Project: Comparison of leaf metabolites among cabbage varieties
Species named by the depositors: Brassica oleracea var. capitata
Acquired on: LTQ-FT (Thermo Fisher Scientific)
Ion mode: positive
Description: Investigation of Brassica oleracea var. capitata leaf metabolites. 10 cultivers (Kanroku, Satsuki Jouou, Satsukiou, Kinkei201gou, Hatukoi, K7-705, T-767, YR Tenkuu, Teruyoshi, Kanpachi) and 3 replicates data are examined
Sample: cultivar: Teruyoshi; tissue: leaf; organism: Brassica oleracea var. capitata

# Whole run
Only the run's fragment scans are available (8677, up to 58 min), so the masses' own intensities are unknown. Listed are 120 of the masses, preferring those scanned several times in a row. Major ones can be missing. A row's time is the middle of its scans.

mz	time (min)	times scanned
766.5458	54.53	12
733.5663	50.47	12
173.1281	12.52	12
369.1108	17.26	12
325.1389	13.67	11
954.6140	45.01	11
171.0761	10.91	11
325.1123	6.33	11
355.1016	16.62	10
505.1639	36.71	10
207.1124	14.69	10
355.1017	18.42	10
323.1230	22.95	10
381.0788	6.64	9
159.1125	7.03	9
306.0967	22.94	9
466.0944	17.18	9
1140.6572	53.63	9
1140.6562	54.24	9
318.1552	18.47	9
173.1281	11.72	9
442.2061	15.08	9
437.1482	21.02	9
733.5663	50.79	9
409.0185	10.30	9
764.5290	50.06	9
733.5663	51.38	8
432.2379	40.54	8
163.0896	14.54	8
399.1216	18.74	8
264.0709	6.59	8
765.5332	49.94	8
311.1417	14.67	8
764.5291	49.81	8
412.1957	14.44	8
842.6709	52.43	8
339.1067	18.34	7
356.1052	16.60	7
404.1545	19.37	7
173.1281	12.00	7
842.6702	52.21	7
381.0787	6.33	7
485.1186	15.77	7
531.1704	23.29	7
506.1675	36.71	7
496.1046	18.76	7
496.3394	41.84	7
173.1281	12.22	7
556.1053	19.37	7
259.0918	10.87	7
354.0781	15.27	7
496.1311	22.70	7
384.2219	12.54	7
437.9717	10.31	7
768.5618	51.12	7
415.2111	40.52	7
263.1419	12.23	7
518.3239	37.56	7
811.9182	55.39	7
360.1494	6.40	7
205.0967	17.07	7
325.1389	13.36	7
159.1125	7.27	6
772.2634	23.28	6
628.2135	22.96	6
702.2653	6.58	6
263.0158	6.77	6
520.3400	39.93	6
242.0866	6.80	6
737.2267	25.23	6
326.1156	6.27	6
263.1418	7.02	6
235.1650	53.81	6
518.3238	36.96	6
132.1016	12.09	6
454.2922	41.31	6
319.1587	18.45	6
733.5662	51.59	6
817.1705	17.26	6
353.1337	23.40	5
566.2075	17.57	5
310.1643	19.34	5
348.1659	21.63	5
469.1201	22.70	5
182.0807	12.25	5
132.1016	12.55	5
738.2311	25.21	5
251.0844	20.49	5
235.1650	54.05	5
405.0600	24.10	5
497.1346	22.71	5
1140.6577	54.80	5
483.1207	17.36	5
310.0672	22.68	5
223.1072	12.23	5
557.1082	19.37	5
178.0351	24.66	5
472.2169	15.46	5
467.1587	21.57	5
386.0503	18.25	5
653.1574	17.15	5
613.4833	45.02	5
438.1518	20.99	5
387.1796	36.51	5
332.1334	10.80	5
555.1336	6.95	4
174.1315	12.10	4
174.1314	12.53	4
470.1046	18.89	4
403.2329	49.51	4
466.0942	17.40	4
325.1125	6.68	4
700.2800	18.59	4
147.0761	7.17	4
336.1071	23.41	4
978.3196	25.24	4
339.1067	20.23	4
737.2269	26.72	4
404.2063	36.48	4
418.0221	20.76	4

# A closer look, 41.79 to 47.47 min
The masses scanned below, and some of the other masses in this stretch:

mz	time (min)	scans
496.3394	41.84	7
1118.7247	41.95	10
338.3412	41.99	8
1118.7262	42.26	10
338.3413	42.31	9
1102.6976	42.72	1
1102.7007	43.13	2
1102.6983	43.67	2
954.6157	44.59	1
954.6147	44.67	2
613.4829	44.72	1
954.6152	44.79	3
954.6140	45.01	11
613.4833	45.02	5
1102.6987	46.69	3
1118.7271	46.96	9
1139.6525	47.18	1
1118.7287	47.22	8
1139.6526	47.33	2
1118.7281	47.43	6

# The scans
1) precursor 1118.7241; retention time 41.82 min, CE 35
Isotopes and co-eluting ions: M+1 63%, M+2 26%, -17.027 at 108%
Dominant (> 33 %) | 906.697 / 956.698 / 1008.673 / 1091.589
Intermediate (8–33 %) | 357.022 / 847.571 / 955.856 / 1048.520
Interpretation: Tentative composition C60H96N9O11+. This ion alone may not settle the call.

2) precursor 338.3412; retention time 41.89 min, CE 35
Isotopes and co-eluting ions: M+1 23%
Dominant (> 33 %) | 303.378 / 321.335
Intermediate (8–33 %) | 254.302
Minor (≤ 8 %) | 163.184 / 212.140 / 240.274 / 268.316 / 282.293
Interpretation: Tentative composition C22H44NO+. This scan alone may not settle the call. Much of the strong signal is not assigned to this ion.

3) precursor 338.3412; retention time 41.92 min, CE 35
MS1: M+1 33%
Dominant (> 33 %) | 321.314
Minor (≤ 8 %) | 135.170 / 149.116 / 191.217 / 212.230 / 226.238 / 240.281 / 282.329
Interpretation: Tentative composition C22H44NO+. Estimated probability 0.73.
Annotated peaks:
321.314: C22H41O+ (NH3 lost)

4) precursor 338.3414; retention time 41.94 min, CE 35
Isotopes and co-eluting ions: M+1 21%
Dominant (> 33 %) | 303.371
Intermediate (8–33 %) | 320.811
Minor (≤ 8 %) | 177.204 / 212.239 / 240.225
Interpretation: Tentative composition C22H44NO+. This scan alone may not settle the call. Much of the strong signal is not assigned to this ion.

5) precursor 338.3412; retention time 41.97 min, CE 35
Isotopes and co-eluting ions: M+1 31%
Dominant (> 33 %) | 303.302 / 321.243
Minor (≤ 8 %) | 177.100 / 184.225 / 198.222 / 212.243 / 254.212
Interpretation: Tentative composition C22H44NO+. This scan alone may not settle the call. Much of the strong signal is not assigned to this ion.

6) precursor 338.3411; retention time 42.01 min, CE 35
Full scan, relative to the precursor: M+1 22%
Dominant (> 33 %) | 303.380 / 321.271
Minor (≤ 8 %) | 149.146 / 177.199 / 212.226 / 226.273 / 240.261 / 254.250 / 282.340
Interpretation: Tentative composition C22H44NO+. This scan alone may not settle the call. Much of the strong signal is not assigned to this ion.

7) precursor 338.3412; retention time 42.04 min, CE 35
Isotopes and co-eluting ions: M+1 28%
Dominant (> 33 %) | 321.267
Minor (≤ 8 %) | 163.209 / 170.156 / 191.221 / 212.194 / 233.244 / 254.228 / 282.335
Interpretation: Tentative composition C22H44NO+. This scan alone may not settle the call. Much of the strong signal is not assigned to this ion.

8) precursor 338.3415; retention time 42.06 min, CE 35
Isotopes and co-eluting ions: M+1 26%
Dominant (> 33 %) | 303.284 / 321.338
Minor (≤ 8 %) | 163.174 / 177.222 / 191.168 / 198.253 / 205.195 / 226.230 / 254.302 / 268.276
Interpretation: Tentative composition C22H44NO+. This scan alone may not settle the call. Estimated probability 0.72.

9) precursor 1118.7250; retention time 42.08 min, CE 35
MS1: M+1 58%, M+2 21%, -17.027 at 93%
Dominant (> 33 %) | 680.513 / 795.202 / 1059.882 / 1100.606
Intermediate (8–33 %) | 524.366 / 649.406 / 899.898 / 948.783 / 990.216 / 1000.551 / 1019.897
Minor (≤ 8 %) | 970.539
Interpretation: Tentative composition C60H96N9O11+. This ion alone may not settle the call. Much of the strong signal is not assigned to this ion.

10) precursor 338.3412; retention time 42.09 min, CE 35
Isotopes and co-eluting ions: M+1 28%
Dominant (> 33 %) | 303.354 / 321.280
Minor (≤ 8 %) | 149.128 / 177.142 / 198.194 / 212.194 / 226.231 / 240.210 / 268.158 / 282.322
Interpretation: Tentative composition C22H44NO+. This scan alone may not settle the call. Much of the strong signal is not assigned to this ion.

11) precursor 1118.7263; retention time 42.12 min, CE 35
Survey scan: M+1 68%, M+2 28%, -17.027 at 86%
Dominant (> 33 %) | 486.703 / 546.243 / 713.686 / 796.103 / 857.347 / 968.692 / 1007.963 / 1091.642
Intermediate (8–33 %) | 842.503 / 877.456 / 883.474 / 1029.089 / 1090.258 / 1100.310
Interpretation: Tentative composition C60H96N9O11+. This ion alone may not settle the call. Much of the strong signal is not assigned to this ion.

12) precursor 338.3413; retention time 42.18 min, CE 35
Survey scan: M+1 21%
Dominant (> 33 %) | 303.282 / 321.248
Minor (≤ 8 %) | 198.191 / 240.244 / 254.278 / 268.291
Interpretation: Tentative composition C22H44NO+. This scan alone may not settle the call. Much of the strong signal is not assigned to this ion.

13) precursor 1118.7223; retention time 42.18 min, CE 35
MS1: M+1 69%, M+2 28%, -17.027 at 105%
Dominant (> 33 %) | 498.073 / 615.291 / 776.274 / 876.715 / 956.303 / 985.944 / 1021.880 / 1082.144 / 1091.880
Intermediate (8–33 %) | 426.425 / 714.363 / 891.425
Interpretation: Tentative composition C60H96N9O11+. This ion alone may not settle the call. Much of the strong signal is not assigned to this ion.

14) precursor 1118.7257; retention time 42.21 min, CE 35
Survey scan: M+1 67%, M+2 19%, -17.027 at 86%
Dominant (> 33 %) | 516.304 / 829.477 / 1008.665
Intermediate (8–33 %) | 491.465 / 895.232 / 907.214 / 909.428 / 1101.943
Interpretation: Tentative composition C60H96N9O11+. This ion alone may not settle the call. Estimated probability 0.70.

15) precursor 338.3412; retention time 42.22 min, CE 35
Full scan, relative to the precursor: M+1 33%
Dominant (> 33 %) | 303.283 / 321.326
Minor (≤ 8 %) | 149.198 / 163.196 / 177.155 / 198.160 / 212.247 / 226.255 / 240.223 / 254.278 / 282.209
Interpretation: Tentative composition C22H44NO+. This scan alone may not settle the call. Much of the strong signal is not assigned to this ion.

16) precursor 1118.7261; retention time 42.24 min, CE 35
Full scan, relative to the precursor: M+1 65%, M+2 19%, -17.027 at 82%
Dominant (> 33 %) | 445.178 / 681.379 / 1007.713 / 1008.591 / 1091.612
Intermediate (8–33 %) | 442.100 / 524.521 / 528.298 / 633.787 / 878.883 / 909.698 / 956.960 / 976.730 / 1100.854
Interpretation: Tentative composition C60H96N9O11+. This ion alone may not settle the call.

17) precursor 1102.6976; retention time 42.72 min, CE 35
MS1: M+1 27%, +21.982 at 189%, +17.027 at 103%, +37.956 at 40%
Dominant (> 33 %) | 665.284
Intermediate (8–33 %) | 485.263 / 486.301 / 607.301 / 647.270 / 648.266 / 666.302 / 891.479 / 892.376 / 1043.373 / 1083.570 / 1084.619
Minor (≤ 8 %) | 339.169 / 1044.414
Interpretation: [M+H]+ of C60H92N8O11; a weak lead is Aureobasidin A, CCC(C)C1NC(=O)C2CCCN2C(=O)C(Cc2ccccc2)N(C)C(=O)C(Cc2ccccc2)NC(=O)C(C(C)C)N(C)C(=O)C(C(C)CC)OC(=O)C(C(C)(C)O)N(C)C(=O)C(CC(C)C)NC(=O)C(C(C)C)N(C)C1=O or something close to it. The selected precursor is its M+1 isotope peak. Estimated probability 0.52.

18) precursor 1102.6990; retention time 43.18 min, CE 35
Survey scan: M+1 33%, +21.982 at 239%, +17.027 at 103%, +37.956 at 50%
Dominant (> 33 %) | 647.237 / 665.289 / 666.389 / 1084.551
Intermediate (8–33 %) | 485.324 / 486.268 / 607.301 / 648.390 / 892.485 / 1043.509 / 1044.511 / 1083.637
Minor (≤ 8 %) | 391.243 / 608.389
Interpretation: [M+H]+ of C60H92N8O11; a weak lead is Aureobasidin A, CCC(C)C1NC(=O)C2CCCN2C(=O)C(Cc2ccccc2)N(C)C(=O)C(Cc2ccccc2)NC(=O)C(C(C)C)N(C)C(=O)C(C(C)CC)OC(=O)C(C(C)(C)O)N(C)C(=O)C(CC(C)C)NC(=O)C(C(C)C)N(C)C1=O or something close to it. The selected precursor is its M+1 isotope peak. Estimated probability 0.52.

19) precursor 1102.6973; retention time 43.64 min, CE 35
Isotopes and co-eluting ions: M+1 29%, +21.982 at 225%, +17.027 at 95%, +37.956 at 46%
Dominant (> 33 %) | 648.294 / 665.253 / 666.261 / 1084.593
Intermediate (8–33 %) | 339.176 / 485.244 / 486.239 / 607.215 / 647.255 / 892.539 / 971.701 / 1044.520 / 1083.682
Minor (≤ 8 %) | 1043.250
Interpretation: [M+H]+ of C60H92N8O11; a weak lead is Aureobasidin A, CCC(C)C1NC(=O)C2CCCN2C(=O)C(Cc2ccccc2)N(C)C(=O)C(Cc2ccccc2)NC(=O)C(C(C)C)N(C)C(=O)C(C(C)CC)OC(=O)C(C(C)(C)O)N(C)C(=O)C(CC(C)C)NC(=O)C(C(C)C)N(C)C1=O or something close to it. The selected precursor is its M+1 isotope peak. Estimated probability 0.52.

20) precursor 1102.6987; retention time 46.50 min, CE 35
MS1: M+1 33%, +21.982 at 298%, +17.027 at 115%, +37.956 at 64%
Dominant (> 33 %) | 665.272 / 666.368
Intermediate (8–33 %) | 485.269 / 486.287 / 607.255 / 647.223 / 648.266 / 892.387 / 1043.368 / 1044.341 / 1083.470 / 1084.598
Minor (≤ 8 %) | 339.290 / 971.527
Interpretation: [M+H]+ of C60H92N8O11; a weak lead is Aureobasidin A, CCC(C)C1NC(=O)C2CCCN2C(=O)C(Cc2ccccc2)N(C)C(=O)C(Cc2ccccc2)NC(=O)C(C(C)C)N(C)C(=O)C(C(C)CC)OC(=O)C(C(C)(C)O)N(C)C(=O)C(CC(C)C)NC(=O)C(C(C)C)N(C)C1=O or something close to it. The selected precursor is its M+1 isotope peak. Estimated probability 0.52.

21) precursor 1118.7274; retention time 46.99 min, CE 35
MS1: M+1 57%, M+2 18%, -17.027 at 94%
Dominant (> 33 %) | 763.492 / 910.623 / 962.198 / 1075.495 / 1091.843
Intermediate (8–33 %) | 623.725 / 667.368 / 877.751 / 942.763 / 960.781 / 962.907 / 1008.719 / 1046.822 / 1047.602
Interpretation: Composition C60H96N9O11+; not identified further. This ion alone may not settle the call. Much of the strong signal is not assigned to this ion.

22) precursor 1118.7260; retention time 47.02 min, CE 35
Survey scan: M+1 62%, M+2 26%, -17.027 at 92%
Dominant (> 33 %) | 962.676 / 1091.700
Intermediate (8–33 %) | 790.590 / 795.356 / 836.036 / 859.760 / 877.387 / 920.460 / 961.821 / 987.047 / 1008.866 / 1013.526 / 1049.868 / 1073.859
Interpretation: Tentative composition C60H96N9O11+. This ion alone may not settle the call.

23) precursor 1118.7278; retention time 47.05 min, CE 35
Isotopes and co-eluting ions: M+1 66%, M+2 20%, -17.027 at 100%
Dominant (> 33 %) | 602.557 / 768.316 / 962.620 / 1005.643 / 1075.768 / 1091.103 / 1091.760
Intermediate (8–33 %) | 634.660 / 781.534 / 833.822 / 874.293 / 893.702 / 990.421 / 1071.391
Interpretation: Tentative composition C60H96N9O11+. This ion alone may not settle the call. Much of the strong signal is not assigned to this ion.

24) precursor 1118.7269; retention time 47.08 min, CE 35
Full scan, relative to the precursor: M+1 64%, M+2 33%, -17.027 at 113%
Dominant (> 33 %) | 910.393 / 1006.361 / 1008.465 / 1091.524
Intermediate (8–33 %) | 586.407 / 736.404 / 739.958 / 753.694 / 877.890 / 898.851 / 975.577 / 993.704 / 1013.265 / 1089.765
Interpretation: Tentative composition C60H96N9O11+. This ion alone may not settle the call. Much of the strong signal is not assigned to this ion.

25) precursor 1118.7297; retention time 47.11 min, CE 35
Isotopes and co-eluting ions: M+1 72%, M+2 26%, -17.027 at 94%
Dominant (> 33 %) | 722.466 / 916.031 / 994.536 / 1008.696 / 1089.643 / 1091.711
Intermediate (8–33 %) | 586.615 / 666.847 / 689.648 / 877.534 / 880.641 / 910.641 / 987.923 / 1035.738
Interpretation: [M+NH4]+ of C60H92N8O11; a weak lead is Aureobasidin A, CCC(C)C1NC(=O)C2CCCN2C(=O)C(Cc2ccccc2)N(C)C(=O)C(Cc2ccccc2)NC(=O)C(C(C)C)N(C)C(=O)C(C(C)CC)OC(=O)C(C(C)(C)O)N(C)C(=O)C(CC(C)C)NC(=O)C(C(C)C)N(C)C1=O or something close to it. This ion alone may not settle the call. Estimated probability 0.53.
Annotated peaks:
1091.711: C59H95N8O11+ (HCN lost)

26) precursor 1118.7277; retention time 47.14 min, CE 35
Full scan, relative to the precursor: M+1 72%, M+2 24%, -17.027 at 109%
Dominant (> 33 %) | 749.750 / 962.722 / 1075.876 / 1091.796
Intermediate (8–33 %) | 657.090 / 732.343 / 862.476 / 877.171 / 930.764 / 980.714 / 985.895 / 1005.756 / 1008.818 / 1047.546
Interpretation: Tentative composition C60H96N9O11+. This ion alone may not settle the call. Much of the strong signal is not assigned to this ion.

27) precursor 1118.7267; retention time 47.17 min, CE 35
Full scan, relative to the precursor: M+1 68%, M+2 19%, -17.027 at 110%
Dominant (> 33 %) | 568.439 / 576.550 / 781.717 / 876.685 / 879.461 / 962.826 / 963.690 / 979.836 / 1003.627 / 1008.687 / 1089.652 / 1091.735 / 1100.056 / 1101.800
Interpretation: Composition C60H96N9O11+; not identified further. This ion alone may not settle the call. Much of the strong signal is not assigned to this ion.

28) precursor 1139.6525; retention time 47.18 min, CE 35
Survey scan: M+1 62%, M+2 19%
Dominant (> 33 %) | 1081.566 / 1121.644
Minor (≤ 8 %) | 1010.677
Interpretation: [M+K]+ of C60H92N8O11; a weak lead is Aureobasidin A, CCC(C)C1NC(=O)C2CCCN2C(=O)C(Cc2ccccc2)N(C)C(=O)C(Cc2ccccc2)NC(=O)C(C(C)C)N(C)C(=O)C(C(C)CC)OC(=O)C(C(C)(C)O)N(C)C(=O)C(CC(C)C)NC(=O)C(C(C)C)N(C)C1=O or something close to it. This ion alone may not settle the call. Estimated probability 0.51.
Annotated peaks:
1081.566: C56H82KN8O11+ (C4H10 lost)
1121.644: C60H90KN8O10+ (H2O lost)

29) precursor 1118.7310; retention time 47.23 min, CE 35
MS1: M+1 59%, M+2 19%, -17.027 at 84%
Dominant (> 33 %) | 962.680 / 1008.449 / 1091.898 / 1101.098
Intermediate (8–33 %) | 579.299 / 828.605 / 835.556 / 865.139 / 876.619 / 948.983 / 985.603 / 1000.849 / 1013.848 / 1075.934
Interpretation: Tentative composition C60H96N9O11+. This ion alone may not settle the call. Much of the strong signal is not assigned to this ion.

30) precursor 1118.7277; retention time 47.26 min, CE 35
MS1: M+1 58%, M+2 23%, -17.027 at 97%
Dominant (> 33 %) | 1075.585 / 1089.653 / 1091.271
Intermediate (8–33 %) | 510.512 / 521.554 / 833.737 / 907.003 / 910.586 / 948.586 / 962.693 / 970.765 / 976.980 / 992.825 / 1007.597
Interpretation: Tentative composition C60H96N9O11+. This ion alone may not settle the call. Much of the strong signal is not assigned to this ion.

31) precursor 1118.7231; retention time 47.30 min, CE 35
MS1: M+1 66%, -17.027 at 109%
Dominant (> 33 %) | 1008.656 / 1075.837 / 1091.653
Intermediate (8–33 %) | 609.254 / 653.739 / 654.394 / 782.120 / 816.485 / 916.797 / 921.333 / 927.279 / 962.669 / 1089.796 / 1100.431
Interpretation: Tentative composition C60H96N9O11+. This ion alone may not settle the call. Much of the strong signal is not assigned to this ion.

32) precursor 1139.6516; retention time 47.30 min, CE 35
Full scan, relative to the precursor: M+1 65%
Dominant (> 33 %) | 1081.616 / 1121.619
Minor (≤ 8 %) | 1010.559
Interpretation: [M+K]+ of C60H92N8O11; a weak lead is Aureobasidin A, CCC(C)C1NC(=O)C2CCCN2C(=O)C(Cc2ccccc2)N(C)C(=O)C(Cc2ccccc2)NC(=O)C(C(C)C)N(C)C(=O)C(C(C)CC)OC(=O)C(C(C)(C)O)N(C)C(=O)C(CC(C)C)NC(=O)C(C(C)C)N(C)C1=O or something close to it. This ion alone may not settle the call. Estimated probability 0.51.

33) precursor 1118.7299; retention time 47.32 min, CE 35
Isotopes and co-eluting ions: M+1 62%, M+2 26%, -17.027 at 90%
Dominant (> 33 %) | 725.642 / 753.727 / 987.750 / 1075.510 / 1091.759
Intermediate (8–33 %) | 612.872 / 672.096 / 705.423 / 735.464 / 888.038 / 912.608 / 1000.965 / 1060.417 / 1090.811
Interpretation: Tentative composition C60H96N9O11+. This ion alone may not settle the call. Much of the strong signal is not assigned to this ion.

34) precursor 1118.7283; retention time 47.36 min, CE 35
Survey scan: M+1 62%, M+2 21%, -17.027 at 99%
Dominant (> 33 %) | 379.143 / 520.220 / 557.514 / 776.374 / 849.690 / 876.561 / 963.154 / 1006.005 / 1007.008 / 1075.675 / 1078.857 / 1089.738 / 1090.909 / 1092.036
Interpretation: Tentative composition C60H96N9O11+. This ion alone may not settle the call. Much of the strong signal is not assigned to this ion.

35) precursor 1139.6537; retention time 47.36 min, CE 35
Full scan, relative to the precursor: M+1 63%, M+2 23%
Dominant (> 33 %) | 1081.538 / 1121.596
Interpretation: Tentative composition C60H92KN8O11+. This ion alone may not settle the call. Much of the strong signal is not assigned to this ion.

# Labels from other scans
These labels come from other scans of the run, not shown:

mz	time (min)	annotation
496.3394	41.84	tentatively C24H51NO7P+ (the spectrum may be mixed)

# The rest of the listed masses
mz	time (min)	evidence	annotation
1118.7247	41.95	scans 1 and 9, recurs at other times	tentatively C60H96N9O11+ (perhaps background, or a peak's tail)
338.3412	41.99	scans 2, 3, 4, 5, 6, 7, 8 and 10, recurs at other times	tentatively C22H44NO+ (the spectrum may be mixed) (perhaps background, or a peak's tail)
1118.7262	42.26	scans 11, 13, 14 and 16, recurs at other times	tentatively C60H96N9O11+ (the spectrum may be mixed) (perhaps background, or a peak's tail)
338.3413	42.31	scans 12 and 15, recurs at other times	tentatively C22H44NO+ (the spectrum may be mixed) (perhaps background, or a peak's tail)
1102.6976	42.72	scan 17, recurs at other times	perhaps an isotope peak of C60H93N8O11+ (perhaps background, or a peak's tail)
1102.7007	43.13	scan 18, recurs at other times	perhaps an isotope peak of C60H93N8O11+ (perhaps background, or a peak's tail)
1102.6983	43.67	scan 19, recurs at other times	perhaps an isotope peak of C60H93N8O11+ (perhaps background, or a peak's tail)
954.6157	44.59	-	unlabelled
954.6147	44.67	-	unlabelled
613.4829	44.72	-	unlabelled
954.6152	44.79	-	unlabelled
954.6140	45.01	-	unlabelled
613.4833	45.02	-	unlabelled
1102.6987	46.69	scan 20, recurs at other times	perhaps an isotope peak of C60H93N8O11+ (perhaps background, or a peak's tail)
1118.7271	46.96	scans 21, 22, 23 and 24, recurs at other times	probably C60H96N9O11+ (the spectrum may be mixed) (perhaps background, or a peak's tail)
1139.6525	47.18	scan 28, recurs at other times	tentatively Aureobasidin A or an isomer, C60H92N8O11 [M+K]+ (perhaps background, or a peak's tail)
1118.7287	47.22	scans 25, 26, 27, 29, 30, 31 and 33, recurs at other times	tentatively Aureobasidin A or an isomer, C60H92N8O11 [M+NH4]+ (perhaps background, or a peak's tail)
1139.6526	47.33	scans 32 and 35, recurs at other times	tentatively Aureobasidin A or an isomer, C60H92N8O11 [M+K]+ (perhaps background, or a peak's tail)
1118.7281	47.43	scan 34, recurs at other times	tentatively C60H96N9O11+ (the spectrum may be mixed) (perhaps background, or a peak's tail)